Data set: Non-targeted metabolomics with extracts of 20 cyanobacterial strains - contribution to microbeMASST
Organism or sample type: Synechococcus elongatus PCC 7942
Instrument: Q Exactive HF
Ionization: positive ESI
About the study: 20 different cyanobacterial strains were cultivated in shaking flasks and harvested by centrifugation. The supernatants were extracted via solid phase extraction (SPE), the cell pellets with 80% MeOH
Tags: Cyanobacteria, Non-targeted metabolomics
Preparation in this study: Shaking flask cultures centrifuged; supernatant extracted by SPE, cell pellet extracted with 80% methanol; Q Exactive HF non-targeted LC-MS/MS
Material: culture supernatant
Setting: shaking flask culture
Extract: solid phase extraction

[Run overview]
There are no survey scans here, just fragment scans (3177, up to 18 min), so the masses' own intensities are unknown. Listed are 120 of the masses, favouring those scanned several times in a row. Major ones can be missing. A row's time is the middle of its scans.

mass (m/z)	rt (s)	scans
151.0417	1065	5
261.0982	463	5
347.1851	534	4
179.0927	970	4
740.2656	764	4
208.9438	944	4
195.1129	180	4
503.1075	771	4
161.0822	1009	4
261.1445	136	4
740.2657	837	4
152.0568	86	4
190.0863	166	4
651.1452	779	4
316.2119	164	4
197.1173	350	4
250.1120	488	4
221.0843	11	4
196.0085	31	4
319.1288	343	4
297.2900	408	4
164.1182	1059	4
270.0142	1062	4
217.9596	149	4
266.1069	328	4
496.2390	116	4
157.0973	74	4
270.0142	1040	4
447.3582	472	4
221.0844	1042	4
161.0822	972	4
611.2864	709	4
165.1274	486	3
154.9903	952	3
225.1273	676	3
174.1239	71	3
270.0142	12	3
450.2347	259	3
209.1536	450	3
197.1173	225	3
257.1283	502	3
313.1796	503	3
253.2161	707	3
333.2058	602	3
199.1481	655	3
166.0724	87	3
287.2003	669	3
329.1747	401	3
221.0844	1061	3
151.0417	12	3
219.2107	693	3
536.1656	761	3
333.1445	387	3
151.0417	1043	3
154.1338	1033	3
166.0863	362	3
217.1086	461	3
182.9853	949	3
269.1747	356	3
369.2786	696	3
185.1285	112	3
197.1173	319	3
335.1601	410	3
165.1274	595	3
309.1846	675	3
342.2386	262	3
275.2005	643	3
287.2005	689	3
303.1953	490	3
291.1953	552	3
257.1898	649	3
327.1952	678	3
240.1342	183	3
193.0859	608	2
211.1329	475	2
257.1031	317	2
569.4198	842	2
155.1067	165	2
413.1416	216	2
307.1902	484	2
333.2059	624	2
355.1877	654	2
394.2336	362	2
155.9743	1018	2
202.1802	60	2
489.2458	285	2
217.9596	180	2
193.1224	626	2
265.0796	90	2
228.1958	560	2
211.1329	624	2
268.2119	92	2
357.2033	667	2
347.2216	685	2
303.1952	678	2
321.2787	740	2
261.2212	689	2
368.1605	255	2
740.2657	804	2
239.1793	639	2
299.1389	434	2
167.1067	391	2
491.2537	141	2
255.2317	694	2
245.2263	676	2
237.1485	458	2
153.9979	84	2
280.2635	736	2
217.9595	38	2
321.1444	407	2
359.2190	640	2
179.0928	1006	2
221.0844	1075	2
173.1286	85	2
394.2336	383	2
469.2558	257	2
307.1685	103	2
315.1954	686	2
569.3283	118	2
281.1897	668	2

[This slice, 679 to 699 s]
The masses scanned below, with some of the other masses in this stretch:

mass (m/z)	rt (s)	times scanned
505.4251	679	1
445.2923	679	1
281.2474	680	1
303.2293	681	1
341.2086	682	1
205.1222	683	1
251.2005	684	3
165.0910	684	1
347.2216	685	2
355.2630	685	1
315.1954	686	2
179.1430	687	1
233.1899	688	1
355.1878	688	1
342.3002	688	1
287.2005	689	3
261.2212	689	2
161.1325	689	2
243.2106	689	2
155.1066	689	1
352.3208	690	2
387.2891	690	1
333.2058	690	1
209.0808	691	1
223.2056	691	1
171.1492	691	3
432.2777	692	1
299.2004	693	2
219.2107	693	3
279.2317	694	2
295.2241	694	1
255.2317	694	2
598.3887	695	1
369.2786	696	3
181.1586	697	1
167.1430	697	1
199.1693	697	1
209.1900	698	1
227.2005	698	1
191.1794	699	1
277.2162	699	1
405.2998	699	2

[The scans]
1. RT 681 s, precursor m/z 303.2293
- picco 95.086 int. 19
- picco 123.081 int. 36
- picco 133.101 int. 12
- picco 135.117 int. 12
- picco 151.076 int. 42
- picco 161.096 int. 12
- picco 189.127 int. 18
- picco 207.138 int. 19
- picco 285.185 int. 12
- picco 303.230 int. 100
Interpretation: The ion is C18H32NaO2+. This ion alone may not settle the call.
Peaks: 303.230 precursor; 135.117 C10H15+ loss of C8H17NaO2; 133.101 C10H13+; 123.081 C8H11O+ loss of C10H21NaO; 95.086 C7H11+

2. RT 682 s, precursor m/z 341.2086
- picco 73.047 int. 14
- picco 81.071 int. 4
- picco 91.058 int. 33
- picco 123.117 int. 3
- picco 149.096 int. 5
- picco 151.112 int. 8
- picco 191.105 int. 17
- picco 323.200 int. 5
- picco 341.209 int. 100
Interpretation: Tentative composition C18H25N6O+.

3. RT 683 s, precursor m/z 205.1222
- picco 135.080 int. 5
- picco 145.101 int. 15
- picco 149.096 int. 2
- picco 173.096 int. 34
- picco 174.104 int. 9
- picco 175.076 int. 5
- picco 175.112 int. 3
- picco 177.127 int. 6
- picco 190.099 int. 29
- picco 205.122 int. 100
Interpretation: The ion is C13H17O2+.
Peaks: 205.122 precursor; 190.099 C12H14O2+•; 177.127 C12H17O+ loss of CO; 175.112 C12H15O+ loss of CH2O; 175.076 C11H11O2+ loss of C2H6; 174.104 C12H14O+•; 173.096 C12H13O+ loss of CH4O; 149.096 C10H13O+ loss of C3H4O; 145.101 C11H13+ loss of C2H4O2; 135.080 C9H11O+ loss of C4H6O

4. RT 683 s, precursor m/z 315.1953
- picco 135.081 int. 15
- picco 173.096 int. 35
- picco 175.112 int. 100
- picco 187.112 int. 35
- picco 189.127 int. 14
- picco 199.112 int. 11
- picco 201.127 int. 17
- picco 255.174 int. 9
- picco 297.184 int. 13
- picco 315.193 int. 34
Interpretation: The ion is C20H27O3+.
Candidates for C20H26O3 [M+H]+, with the chance of each: 15% 4-Oxoretinoic acid, CC(C=CC1=C(C)C(=O)CCC1(C)C)=CC=CC(C)=CC(=O)O; 85% other
Peaks: 315.193 precursor; 255.174 C18H23O+ loss of C2H4O2; 201.127 C14H17O+ loss of C6H10O2; 199.112 C14H15O+ loss of C6H12O2; 189.127 C13H17O+ loss of C7H10O2; 187.112 C13H15O+ loss of C7H12O2; 175.112 C12H15O+ loss of C8H12O2; 173.096 C12H13O+ loss of C8H14O2; 135.081 C9H11O+ loss of C11H16O2

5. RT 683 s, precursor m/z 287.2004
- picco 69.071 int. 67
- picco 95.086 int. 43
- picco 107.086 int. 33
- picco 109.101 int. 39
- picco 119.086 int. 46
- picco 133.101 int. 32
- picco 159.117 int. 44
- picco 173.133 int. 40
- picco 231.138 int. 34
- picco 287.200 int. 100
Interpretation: The ion is C19H27O2+.
Peaks: 287.200 precursor; 231.138 C15H19O2+ loss of C4H8; 173.133 C13H17+ loss of C6H10O2; 159.117 C12H15+ loss of C7H12O2; 133.101 C10H13+ loss of C9H14O2; 119.086 C9H11+ loss of C10H16O2; 109.101 C8H13+ loss of C11H14O2; 107.086 C8H11+ loss of C11H16O2; 95.086 C7H11+ loss of C12H16O2; 69.071 C5H9+

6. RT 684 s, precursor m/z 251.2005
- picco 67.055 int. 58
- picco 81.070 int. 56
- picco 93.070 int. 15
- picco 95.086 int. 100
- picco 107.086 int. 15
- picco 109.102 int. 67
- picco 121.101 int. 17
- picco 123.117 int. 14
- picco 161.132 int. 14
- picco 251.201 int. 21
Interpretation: The ion is C16H27O2+. Class: Fatty Acyls.
Peaks: 251.201 precursor; 161.132 C12H17+ loss of C4H10O2; 123.117 C9H15+ loss of C7H12O2; 121.101 C9H13+ loss of C7H14O2; 109.102 C8H13+ loss of C8H14O2; 107.086 C8H11+ loss of C8H16O2; 95.086 C7H11+ loss of C9H16O2; 93.070 C7H9+ loss of C9H18O2; 81.070 C6H9+ loss of C10H18O2; 67.055 C5H7+ loss of C11H20O2

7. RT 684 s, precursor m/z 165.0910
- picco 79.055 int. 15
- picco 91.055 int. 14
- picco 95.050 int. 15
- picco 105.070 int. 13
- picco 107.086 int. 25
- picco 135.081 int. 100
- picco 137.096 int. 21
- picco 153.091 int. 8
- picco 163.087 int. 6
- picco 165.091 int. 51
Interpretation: The ion is C10H13O2+.
Peaks: 137.096 C9H13O+ loss of CO; 135.081 C9H11O+ loss of CH2O; 107.086 C8H11+ loss of C2H2O2; 105.070 C8H9+ loss of C2H4O2; 95.050 C6H7O+ loss of C4H6O; 91.055 C7H7+ loss of C3H6O2; 79.055 C6H7+ loss of C4H6O2

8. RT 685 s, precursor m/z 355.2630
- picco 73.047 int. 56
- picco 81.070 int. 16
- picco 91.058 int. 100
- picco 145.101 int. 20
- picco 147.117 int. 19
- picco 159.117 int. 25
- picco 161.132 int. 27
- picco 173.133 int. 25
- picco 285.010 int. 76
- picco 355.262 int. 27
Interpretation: Tentative composition C24H35O2+. The call may need more than this one scan.

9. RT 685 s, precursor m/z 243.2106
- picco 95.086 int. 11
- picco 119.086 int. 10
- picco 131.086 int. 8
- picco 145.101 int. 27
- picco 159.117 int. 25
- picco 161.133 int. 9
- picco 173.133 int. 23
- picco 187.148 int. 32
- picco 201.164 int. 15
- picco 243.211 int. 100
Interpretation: The ion is C18H27+.
Candidates for C18H28O [M+H-H2O]+, with the chance of each: 4% CCC=CCC=CCC=CC=CC(O)CC=CCC (in silico); 3% CCC=CCC=CC=CC(O)CC=CCC=CCC (in silico); 3% CCC=CCC=CCC=CCC=CC=CC(O)CC (in silico); 90% other
Peaks: 243.211 precursor; 201.164 C15H21+ loss of C3H6; 187.148 C14H19+ loss of C4H8; 173.133 C13H17+ loss of C5H10; 161.133 C12H17+ loss of C6H10; 159.117 C12H15+ loss of C6H12; 145.101 C11H13+ loss of C7H14; 131.086 C10H11+ loss of C8H16; 119.086 C9H11+ loss of C9H16; 95.086 C7H11+ loss of C11H16

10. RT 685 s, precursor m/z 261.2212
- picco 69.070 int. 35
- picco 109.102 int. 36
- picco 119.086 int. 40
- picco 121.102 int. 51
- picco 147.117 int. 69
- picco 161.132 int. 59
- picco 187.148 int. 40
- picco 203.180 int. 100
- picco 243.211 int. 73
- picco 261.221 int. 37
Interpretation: The ion is C18H29O+.
Peaks: 261.221 precursor; 243.211 C18H27+ loss of H2O; 203.180 C15H23+ loss of C3H6O; 187.148 C14H19+ loss of C4H10O; 161.132 C12H17+ loss of C6H12O; 147.117 C11H15+ loss of C7H14O; 121.102 C9H13+ loss of C9H16O; 119.086 C9H11+ loss of C9H18O; 109.102 C8H13+ loss of C10H16O; 69.070 C5H9+ loss of C13H20O

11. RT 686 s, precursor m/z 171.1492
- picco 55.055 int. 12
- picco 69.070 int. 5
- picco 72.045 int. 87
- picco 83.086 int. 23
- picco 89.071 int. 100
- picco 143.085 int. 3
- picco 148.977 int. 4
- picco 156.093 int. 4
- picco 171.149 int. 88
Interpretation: C9H19N2O+; most likely C9H18N2O as [M+H]+. No structure assigned.
Candidates for C9H18N2O [M+H]+, with the chance of each: 28% 3-Cyclohexyl-1,1-dimethylurea, CN(C)C(=O)NC1CCCCC1; 72% other
Peaks: 171.149 precursor; 89.071 C3H9N2O+ loss of C6H10; 83.086 C6H11+ loss of C3H8N2O; 72.045 C3H6NO+ loss of C6H13N; 69.070 C5H9+ loss of C4H10N2O; 55.055 C4H7+ loss of C5H12N2O

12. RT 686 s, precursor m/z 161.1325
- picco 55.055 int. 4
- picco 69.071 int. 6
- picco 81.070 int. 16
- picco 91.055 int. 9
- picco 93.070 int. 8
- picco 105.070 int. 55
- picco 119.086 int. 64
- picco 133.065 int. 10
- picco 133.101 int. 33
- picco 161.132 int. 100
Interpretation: The ion is C12H17+.
Peaks: 161.132 precursor; 133.101 C10H13+ loss of C2H4; 119.086 C9H11+ loss of C3H6; 105.070 C8H9+ loss of C4H8; 93.070 C7H9+ loss of C5H8; 91.055 C7H7+ loss of C5H10; 81.070 C6H9+ loss of C6H8; 69.071 C5H9+ loss of C7H8; 55.055 C4H7+ loss of C8H10

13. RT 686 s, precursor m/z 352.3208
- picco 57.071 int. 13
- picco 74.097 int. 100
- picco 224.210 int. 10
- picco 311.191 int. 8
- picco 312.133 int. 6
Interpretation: The ion is C22H42NO2+.
Peaks: 74.097 C4H12N+; 57.071 C4H9+

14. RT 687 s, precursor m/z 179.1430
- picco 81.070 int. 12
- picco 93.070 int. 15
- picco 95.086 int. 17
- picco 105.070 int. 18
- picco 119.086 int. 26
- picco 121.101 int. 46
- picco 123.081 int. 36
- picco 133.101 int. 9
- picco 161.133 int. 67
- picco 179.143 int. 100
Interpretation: C12H19O+; most likely C12H18O as [M+H]+. No structure assigned.
Peaks: 179.143 precursor; 161.133 C12H17+ loss of H2O; 133.101 C10H13+ loss of C2H6O; 123.081 C8H11O+ loss of C4H8; 121.101 C9H13+ loss of C3H6O; 119.086 C9H11+ loss of C3H8O; 105.070 C8H9+ loss of C4H10O; 95.086 C7H11+ loss of C5H8O; 93.070 C7H9+ loss of C5H10O; 81.070 C6H9+ loss of C6H10O

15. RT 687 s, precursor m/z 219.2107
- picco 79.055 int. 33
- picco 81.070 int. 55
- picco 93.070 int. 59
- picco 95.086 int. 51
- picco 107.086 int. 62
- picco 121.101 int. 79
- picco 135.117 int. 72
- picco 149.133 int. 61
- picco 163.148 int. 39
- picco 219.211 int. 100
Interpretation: The ion is C16H27+.
Peaks: 219.211 precursor; 163.148 C12H19+ loss of C4H8; 149.133 C11H17+ loss of C5H10; 135.117 C10H15+ loss of C6H12; 121.101 C9H13+ loss of C7H14; 107.086 C8H11+ loss of C8H16; 95.086 C7H11+ loss of C9H16; 93.070 C7H9+ loss of C9H18; 81.070 C6H9+ loss of C10H18; 79.055 C6H7+ loss of C10H20

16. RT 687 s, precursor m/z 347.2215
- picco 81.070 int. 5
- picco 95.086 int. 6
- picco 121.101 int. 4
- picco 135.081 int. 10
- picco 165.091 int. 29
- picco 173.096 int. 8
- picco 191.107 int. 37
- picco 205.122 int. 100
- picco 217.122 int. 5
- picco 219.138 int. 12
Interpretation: C21H31O4+; most likely C21H30O4 as [M+H]+. No structure assigned.
Candidates for C21H30O4 [M+H]+, with the chance of each: 6% COc1c(C)cc2c(c1O)C(C)CCC2C(C)CCC=C(C)C(=O)O (in silico); 5% 7'-carboxy-alpha-tocotrienol, CC(=CCCC1(C)CCc2c(C)c(O)c(C)c(C)c2O1)CCC(=O)O; 4% COC(=O)C1(C)CCCC2(C)c3cc(OC)cc(CCO)c3CCC12; 3% COC(=O)C12CCCC(C)(C)C1CCc1cc(C(C)C)c(O)c(O)c12; 82% other
Peaks: 219.138 C14H19O2+ loss of C7H12O2; 205.122 C13H17O2+ loss of C8H14O2; 191.107 C12H15O2+ loss of C9H16O2; 173.096 C12H13O+ loss of C9H18O3; 165.091 C10H13O2+ loss of C11H18O2; 135.081 C9H11O+; 121.101 C9H13+; 95.086 C7H11+; 81.070 C6H9+

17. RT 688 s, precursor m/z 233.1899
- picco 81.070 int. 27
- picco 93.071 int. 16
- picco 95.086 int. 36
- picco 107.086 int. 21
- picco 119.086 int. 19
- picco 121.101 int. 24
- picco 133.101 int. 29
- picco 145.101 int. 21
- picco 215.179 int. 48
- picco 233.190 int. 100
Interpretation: The ion is C16H25O+.
Peaks: 233.190 precursor; 215.179 C16H23+ loss of H2O; 145.101 C11H13+ loss of C5H12O; 133.101 C10H13+ loss of C6H12O; 121.101 C9H13+ loss of C7H12O; 119.086 C9H11+ loss of C7H14O; 107.086 C8H11+ loss of C8H14O; 95.086 C7H11+ loss of C9H14O; 93.071 C7H9+ loss of C9H16O; 81.070 C6H9+ loss of C10H16O

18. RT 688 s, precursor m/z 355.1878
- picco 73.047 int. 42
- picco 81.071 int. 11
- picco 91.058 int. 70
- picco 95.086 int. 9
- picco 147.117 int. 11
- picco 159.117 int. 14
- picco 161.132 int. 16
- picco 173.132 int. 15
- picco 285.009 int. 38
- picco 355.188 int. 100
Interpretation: C20H28NaO4+; most likely C20H28O4 as [M+Na]+. No structure assigned.

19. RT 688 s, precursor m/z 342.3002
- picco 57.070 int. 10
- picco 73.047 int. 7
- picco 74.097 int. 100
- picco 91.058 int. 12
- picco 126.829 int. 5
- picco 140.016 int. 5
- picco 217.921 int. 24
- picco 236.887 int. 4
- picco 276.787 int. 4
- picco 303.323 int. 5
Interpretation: The ion is C20H40NO3+.
Peaks: 74.097 C4H12N+; 57.070 C4H9+

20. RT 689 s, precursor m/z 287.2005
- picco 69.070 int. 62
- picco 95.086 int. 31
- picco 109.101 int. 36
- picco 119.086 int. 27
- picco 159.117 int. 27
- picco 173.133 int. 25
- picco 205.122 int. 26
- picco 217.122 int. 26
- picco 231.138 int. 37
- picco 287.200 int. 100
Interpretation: The ion is C19H27O2+.
Peaks: 287.200 precursor; 231.138 C15H19O2+ loss of C4H8; 217.122 C14H17O2+ loss of C5H10; 205.122 C13H17O2+ loss of C6H10; 173.133 C13H17+ loss of C6H10O2; 159.117 C12H15+ loss of C7H12O2; 119.086 C9H11+ loss of C10H16O2; 109.101 C8H13+ loss of C11H14O2; 95.086 C7H11+ loss of C12H16O2; 69.070 C5H9+

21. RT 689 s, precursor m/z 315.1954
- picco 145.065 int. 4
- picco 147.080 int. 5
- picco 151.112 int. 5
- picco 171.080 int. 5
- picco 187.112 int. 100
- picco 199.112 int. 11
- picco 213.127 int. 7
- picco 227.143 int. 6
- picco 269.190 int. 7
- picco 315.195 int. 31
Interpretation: Level 2: 1,4a-dimethyl-9-oxo-7-propan-2-yl-3,4,10,10a-tetrahydro-2H-phenanthrene-1-carboxylic acid | C20H26O3 | [M+H]+ | C12(C)CCCC(C)(C(=O)O)C1CC(=O)c1cc(C(C)C)ccc12.
Peaks: 315.195 precursor; 227.143 C16H19O+ loss of C4H8O2; 213.127 C15H17O+ loss of C5H10O2; 199.112 C14H15O+ loss of C6H12O2; 187.112 C13H15O+ loss of C7H12O2; 171.080 C12H11O+ loss of C8H16O2; 147.080 C10H11O+ loss of C10H16O2; 145.065 C10H9O+ loss of C10H18O2

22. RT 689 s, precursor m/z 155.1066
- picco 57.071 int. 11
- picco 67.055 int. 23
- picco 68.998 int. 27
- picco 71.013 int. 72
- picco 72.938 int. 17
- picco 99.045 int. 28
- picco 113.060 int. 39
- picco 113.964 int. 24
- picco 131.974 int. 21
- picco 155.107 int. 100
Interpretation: The ion is C9H15O2+.
Peaks: 155.107 precursor; 113.060 C6H9O2+ loss of C3H6; 99.045 C5H7O2+ loss of C4H8; 71.013 C3H3O2+ loss of C6H12; 68.998 C3HO2+ loss of C6H14; 67.055 C5H7+ loss of C4H8O2; 57.071 C4H9+ loss of C5H6O2

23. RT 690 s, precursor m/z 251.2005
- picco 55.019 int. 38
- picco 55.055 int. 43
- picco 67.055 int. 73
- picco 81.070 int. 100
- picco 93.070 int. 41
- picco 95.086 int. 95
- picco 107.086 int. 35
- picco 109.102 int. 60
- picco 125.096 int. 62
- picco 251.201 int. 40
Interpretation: The ion is C16H27O2+.
Peaks: 251.201 precursor; 125.096 C8H13O+ loss of C8H14O; 109.102 C8H13+ loss of C8H14O2; 107.086 C8H11+ loss of C8H16O2; 95.086 C7H11+ loss of C9H16O2; 93.070 C7H9+ loss of C9H18O2; 81.070 C6H9+ loss of C10H18O2; 67.055 C5H7+ loss of C11H20O2; 55.055 C4H7+ loss of C12H20O2; 55.019 C3H3O+ loss of C13H24O

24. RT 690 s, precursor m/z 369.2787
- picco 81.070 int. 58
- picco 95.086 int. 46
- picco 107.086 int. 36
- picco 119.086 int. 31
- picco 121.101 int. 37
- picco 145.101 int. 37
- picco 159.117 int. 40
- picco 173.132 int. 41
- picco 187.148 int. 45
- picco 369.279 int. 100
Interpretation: The ion is C25H37O2+. This ion alone may not settle the call.
Peaks: 369.279 precursor; 187.148 C14H19+ loss of C11H18O2; 173.132 C13H17+ loss of C12H20O2; 159.117 C12H15+; 145.101 C11H13+; 121.101 C9H13+; 119.086 C9H11+; 107.086 C8H11+; 95.086 C7H11+; 81.070 C6H9+

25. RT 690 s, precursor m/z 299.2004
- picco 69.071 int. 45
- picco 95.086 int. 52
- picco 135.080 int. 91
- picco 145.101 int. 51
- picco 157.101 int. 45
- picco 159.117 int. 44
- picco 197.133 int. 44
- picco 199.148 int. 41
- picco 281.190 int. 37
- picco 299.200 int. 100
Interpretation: The ion is C20H27O2+.
Peaks: 299.200 precursor; 281.190 C20H25O+ loss of H2O; 199.148 C15H19+ loss of C5H8O2; 197.133 C15H17+ loss of C5H10O2; 159.117 C12H15+ loss of C8H12O2; 157.101 C12H13+ loss of C8H14O2; 145.101 C11H13+ loss of C9H14O2; 135.080 C9H11O+ loss of C11H16O; 95.086 C7H11+; 69.071 C5H9+

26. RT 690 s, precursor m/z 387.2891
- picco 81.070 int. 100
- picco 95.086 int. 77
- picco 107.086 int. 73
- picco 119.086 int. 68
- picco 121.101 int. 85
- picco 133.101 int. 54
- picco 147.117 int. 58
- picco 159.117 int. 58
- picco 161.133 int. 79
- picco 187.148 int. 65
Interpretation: The ion is C25H39O3+.
Peaks: 187.148 C14H19+; 161.133 C12H17+; 159.117 C12H15+; 147.117 C11H15+; 133.101 C10H13+; 121.101 C9H13+; 119.086 C9H11+; 107.086 C8H11+; 95.086 C7H11+; 81.070 C6H9+

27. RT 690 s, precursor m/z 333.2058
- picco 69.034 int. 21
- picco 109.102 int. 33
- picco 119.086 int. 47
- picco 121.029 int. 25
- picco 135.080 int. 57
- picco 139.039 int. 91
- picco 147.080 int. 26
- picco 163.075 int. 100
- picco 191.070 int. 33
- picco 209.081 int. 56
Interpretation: Elutes with scan 18, and the two masses fit one molecule, C20H28O4, as [M+Na]+ there and [M+H]+ here. That would make the ion C20H29O4+.
Peaks: 209.081 C11H13O4+ loss of C9H16; 191.070 C11H11O3+ loss of C9H18O; 163.075 C10H11O2+ loss of C10H18O2; 147.080 C10H11O+ loss of C10H18O3; 139.039 C7H7O3+ loss of C13H22O; 135.080 C9H11O+ loss of C11H18O3; 121.029 C7H5O2+; 119.086 C9H11+; 109.102 C8H13+; 69.034 C4H5O+

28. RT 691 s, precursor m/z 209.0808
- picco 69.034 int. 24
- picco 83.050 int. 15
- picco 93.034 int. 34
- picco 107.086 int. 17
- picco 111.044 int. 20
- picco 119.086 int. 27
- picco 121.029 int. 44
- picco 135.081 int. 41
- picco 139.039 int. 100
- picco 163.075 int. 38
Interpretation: The ion is C11H13O4+.
Peaks: 163.075 C10H11O2+ loss of CH2O2; 139.039 C7H7O3+ loss of C4H6O; 135.081 C9H11O+ loss of C2H2O3; 121.029 C7H5O2+ loss of C4H8O2; 119.086 C9H11+ loss of C2H2O4; 111.044 C6H7O2+ loss of C5H6O2; 107.086 C8H11+ loss of C3H2O4; 93.034 C6H5O+ loss of C5H8O3; 83.050 C5H7O+ loss of C6H6O3; 69.034 C4H5O+ loss of C7H8O3

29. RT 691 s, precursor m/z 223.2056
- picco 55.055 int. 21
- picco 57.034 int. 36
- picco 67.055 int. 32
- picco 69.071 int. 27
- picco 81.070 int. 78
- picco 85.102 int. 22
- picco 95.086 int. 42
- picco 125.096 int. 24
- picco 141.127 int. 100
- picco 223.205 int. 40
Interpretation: The ion is C15H27O+.
Peaks: 223.205 precursor; 141.127 C9H17O+ loss of C6H10; 125.096 C8H13O+ loss of C7H14; 95.086 C7H11+ loss of C8H16O; 85.102 C6H13+ loss of C9H14O; 81.070 C6H9+ loss of C9H18O; 69.071 C5H9+ loss of C10H18O; 67.055 C5H7+ loss of C10H20O; 57.034 C3H5O+ loss of C12H22; 55.055 C4H7+ loss of C11H20O

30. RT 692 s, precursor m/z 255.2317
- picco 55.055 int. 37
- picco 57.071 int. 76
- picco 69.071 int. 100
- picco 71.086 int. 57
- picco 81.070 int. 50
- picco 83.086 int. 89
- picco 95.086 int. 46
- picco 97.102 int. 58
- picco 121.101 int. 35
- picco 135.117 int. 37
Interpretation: The ion is C16H31O2+.
Peaks: 135.117 C10H15+; 121.101 C9H13+; 97.102 C7H13+ loss of C9H18O2; 95.086 C7H11+ loss of C9H20O2; 83.086 C6H11+ loss of C10H20O2; 81.070 C6H9+ loss of C10H22O2; 71.086 C5H11+ loss of C11H20O2; 69.071 C5H9+ loss of C11H22O2; 57.071 C4H9+ loss of C12H22O2; 55.055 C4H7+

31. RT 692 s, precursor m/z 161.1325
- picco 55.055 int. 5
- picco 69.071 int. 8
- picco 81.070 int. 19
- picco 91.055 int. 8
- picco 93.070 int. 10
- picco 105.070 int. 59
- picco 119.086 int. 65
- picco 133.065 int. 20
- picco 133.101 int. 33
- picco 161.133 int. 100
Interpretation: Elutes with scan 14, and together they fit one molecule, C12H18O, as [M+H]+ there and [M+H-H2O]+ here. The ion is then C12H17+.
Peaks: 161.133 precursor; 133.101 C10H13+ loss of C2H4; 119.086 C9H11+ loss of C3H6; 105.070 C8H9+ loss of C4H8; 93.070 C7H9+ loss of C5H8; 91.055 C7H7+ loss of C5H10; 81.070 C6H9+ loss of C6H8; 69.071 C5H9+ loss of C7H8; 55.055 C4H7+ loss of C8H10

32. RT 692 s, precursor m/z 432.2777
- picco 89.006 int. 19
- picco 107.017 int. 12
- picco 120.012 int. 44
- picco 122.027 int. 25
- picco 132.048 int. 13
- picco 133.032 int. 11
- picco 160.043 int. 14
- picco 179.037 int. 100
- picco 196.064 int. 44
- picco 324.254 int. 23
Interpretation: Tentative composition C22H42NO5S+.
Peaks: 324.254 C19H34NO3+ loss of C3H8O2S; 196.064 C6H14NO4S+; 179.037 C6H11O4S+; 160.043 C6H10NO2S+; 133.032 C5H9O2S+; 132.048 C5H10NOS+; 122.027 C3H8NO2S+; 120.012 C3H6NO2S+; 107.017 C3H7O2S+; 89.006 C3H5OS+

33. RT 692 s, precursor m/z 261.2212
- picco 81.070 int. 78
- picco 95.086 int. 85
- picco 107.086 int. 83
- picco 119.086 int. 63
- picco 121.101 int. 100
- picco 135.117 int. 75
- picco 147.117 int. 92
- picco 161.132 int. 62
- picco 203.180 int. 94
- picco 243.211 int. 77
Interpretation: The ion is C18H29O+.
Peaks: 243.211 C18H27+ loss of H2O; 203.180 C15H23+ loss of C3H6O; 161.132 C12H17+ loss of C6H12O; 147.117 C11H15+ loss of C7H14O; 135.117 C10H15+ loss of C8H14O; 121.101 C9H13+ loss of C9H16O; 119.086 C9H11+ loss of C9H18O; 107.086 C8H11+ loss of C10H18O; 95.086 C7H11+ loss of C11H18O; 81.070 C6H9+ loss of C12H20O

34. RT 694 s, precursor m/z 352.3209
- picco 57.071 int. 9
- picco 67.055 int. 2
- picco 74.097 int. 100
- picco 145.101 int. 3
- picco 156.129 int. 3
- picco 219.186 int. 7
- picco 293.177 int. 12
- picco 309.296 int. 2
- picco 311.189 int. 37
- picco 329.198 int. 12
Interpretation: Tentative composition C22H42NO2+. This ion alone may not settle the call.
Peaks: 74.097 C4H12N+; 57.071 C4H9+

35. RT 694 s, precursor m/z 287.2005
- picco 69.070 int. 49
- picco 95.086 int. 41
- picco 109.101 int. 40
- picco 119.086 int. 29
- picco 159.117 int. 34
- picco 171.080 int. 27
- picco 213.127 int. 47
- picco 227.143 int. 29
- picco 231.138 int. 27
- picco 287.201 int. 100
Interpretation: The ion is C19H27O2+.
Peaks: 287.201 precursor; 231.138 C15H19O2+ loss of C4H8; 227.143 C16H19O+ loss of C3H8O; 213.127 C15H17O+ loss of C4H10O; 171.080 C12H11O+ loss of C7H16O; 159.117 C12H15+ loss of C7H12O2; 119.086 C9H11+ loss of C10H16O2; 109.101 C8H13+ loss of C11H14O2; 95.086 C7H11+ loss of C12H16O2; 69.070 C5H9+

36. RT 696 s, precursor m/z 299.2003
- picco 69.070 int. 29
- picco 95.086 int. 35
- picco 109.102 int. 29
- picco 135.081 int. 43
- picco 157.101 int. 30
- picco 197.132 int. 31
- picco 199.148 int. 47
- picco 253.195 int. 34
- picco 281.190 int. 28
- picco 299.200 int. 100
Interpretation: The ion is C20H27O2+.
Peaks: 299.200 precursor; 281.190 C20H25O+ loss of H2O; 253.195 C19H25+ loss of CH2O2; 199.148 C15H19+ loss of C5H8O2; 197.132 C15H17+ loss of C5H10O2; 157.101 C12H13+ loss of C8H14O2; 135.081 C9H11O+ loss of C11H16O; 109.102 C8H13+ loss of C12H14O2; 95.086 C7H11+; 69.070 C5H9+

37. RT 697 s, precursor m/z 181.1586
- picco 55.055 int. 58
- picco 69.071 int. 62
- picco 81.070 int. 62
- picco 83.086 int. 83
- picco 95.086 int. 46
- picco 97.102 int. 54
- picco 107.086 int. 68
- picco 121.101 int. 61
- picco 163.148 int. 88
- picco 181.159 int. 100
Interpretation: The ion is C12H21O+.
Peaks: 181.159 precursor; 163.148 C12H19+ loss of H2O; 121.101 C9H13+ loss of C3H8O; 107.086 C8H11+ loss of C4H10O; 97.102 C7H13+ loss of C5H8O; 95.086 C7H11+ loss of C5H10O; 83.086 C6H11+ loss of C6H10O; 81.070 C6H9+ loss of C6H12O; 69.071 C5H9+ loss of C7H12O; 55.055 C4H7+ loss of C8H14O

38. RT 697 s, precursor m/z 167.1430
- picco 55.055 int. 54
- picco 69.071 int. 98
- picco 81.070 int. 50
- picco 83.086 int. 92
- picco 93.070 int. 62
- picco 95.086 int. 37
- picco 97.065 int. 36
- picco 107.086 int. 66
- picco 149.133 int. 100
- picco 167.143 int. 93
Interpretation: The ion is C11H19O+.
Peaks: 167.143 precursor; 149.133 C11H17+ loss of H2O; 107.086 C8H11+ loss of C3H8O; 97.065 C6H9O+ loss of C5H10; 95.086 C7H11+ loss of C4H8O; 93.070 C7H9+ loss of C4H10O; 83.086 C6H11+ loss of C5H8O; 81.070 C6H9+ loss of C5H10O; 69.071 C5H9+ loss of C6H10O; 55.055 C4H7+ loss of C7H12O

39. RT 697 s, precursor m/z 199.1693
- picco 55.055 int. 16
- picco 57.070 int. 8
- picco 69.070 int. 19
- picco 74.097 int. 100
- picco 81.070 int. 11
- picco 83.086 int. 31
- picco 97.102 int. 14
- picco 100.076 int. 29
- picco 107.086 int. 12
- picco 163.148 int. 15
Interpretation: C12H23O2+; most likely C12H22O2 as [M+H]+. No structure assigned.

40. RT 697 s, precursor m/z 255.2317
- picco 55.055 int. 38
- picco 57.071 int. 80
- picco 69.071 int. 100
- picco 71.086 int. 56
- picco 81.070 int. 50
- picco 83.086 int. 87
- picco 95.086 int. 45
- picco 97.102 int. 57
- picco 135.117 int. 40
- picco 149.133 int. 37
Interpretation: The ion is C16H31O2+.
Peaks: 135.117 C10H15+; 97.102 C7H13+ loss of C9H18O2; 95.086 C7H11+ loss of C9H20O2; 83.086 C6H11+ loss of C10H20O2; 81.070 C6H9+ loss of C10H22O2; 71.086 C5H11+ loss of C11H20O2; 69.071 C5H9+ loss of C11H22O2; 57.071 C4H9+ loss of C12H22O2; 55.055 C4H7+

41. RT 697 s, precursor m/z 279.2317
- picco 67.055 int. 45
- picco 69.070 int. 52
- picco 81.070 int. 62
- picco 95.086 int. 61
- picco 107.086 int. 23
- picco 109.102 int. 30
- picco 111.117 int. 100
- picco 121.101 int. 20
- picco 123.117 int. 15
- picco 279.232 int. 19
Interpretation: The ion is C18H31O2+.
Peaks: 279.232 precursor; 123.117 C9H15+ loss of C9H16O2; 121.101 C9H13+ loss of C9H18O2; 111.117 C8H15+ loss of C10H16O2; 109.102 C8H13+ loss of C10H18O2; 107.086 C8H11+ loss of C10H20O2; 95.086 C7H11+ loss of C11H20O2; 81.070 C6H9+ loss of C12H22O2; 69.070 C5H9+; 67.055 C5H7+

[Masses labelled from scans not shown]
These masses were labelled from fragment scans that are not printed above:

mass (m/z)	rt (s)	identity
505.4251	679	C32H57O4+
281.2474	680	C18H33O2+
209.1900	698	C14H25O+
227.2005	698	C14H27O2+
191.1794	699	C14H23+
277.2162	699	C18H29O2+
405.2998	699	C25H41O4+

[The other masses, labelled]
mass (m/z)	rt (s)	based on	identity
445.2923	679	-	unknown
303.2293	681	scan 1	probably C18H32NaO2+
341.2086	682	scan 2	tentatively C18H25N6O+
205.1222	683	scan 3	C13H17O2+
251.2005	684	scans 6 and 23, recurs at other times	C16H27O2+ (perhaps background, or a peak's tail)
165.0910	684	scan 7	C10H13O2+
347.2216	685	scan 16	probably C21H30O4 [M+H]+
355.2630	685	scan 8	tentatively C24H35O2+
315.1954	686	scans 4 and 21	putatively 1,4a-dimethyl-9-oxo-7-propan-2-yl-3,4,10,10a-tetrahydro-2H-phenanthrene-1-carboxylic acid, C20H26O3 [M+H]+
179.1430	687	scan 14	probably C12H18O [M+H]+
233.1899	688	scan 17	C16H25O+
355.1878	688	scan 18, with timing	probably [M+Na]+ of the molecule that gives 333.2058 (C20H28O4)
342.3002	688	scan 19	C20H40NO3+
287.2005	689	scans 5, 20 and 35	C19H27O2+
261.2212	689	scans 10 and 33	C18H29O+
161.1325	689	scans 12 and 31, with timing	probably [M+H-H2O]+ of the molecule that gives 179.1430 (C12H18O)
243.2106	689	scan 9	C18H27+
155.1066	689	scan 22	C9H15O2+
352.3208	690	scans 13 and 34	C22H42NO2+
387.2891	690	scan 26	C25H39O3+
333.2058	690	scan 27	probably C20H28O4 [M+H]+
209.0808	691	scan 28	C11H13O4+
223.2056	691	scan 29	C15H27O+
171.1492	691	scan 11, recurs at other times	probably C9H18N2O [M+H]+ (perhaps background, or a peak's tail)
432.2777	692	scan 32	tentatively C22H42NO5S+
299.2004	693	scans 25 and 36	C20H27O2+
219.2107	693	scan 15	C16H27+
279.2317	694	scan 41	C18H31O2+
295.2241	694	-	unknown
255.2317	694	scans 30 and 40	C16H31O2+
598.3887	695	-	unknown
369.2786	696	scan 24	probably C25H37O2+
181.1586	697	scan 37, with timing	probably [M+H-H2O]+ of the molecule that gives 199.1693 (C12H22O2)
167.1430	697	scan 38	C11H19O+
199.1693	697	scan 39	probably C12H22O2 [M+H]+

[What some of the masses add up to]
- At 687 s, 2 masses probably come from one molecule, C12H18O: 179.1430 [M+H]+ and 161.1325 [M+H-H2O]+.
- At 690 s, 2 masses probably come from one molecule, C20H28O4: 333.2058 [M+H]+ and 355.1878 [M+Na]+.
- At 697 s, 2 masses probably come from one molecule, C12H22O2: 199.1693 [M+H]+ and 181.1586 [M+H-H2O]+.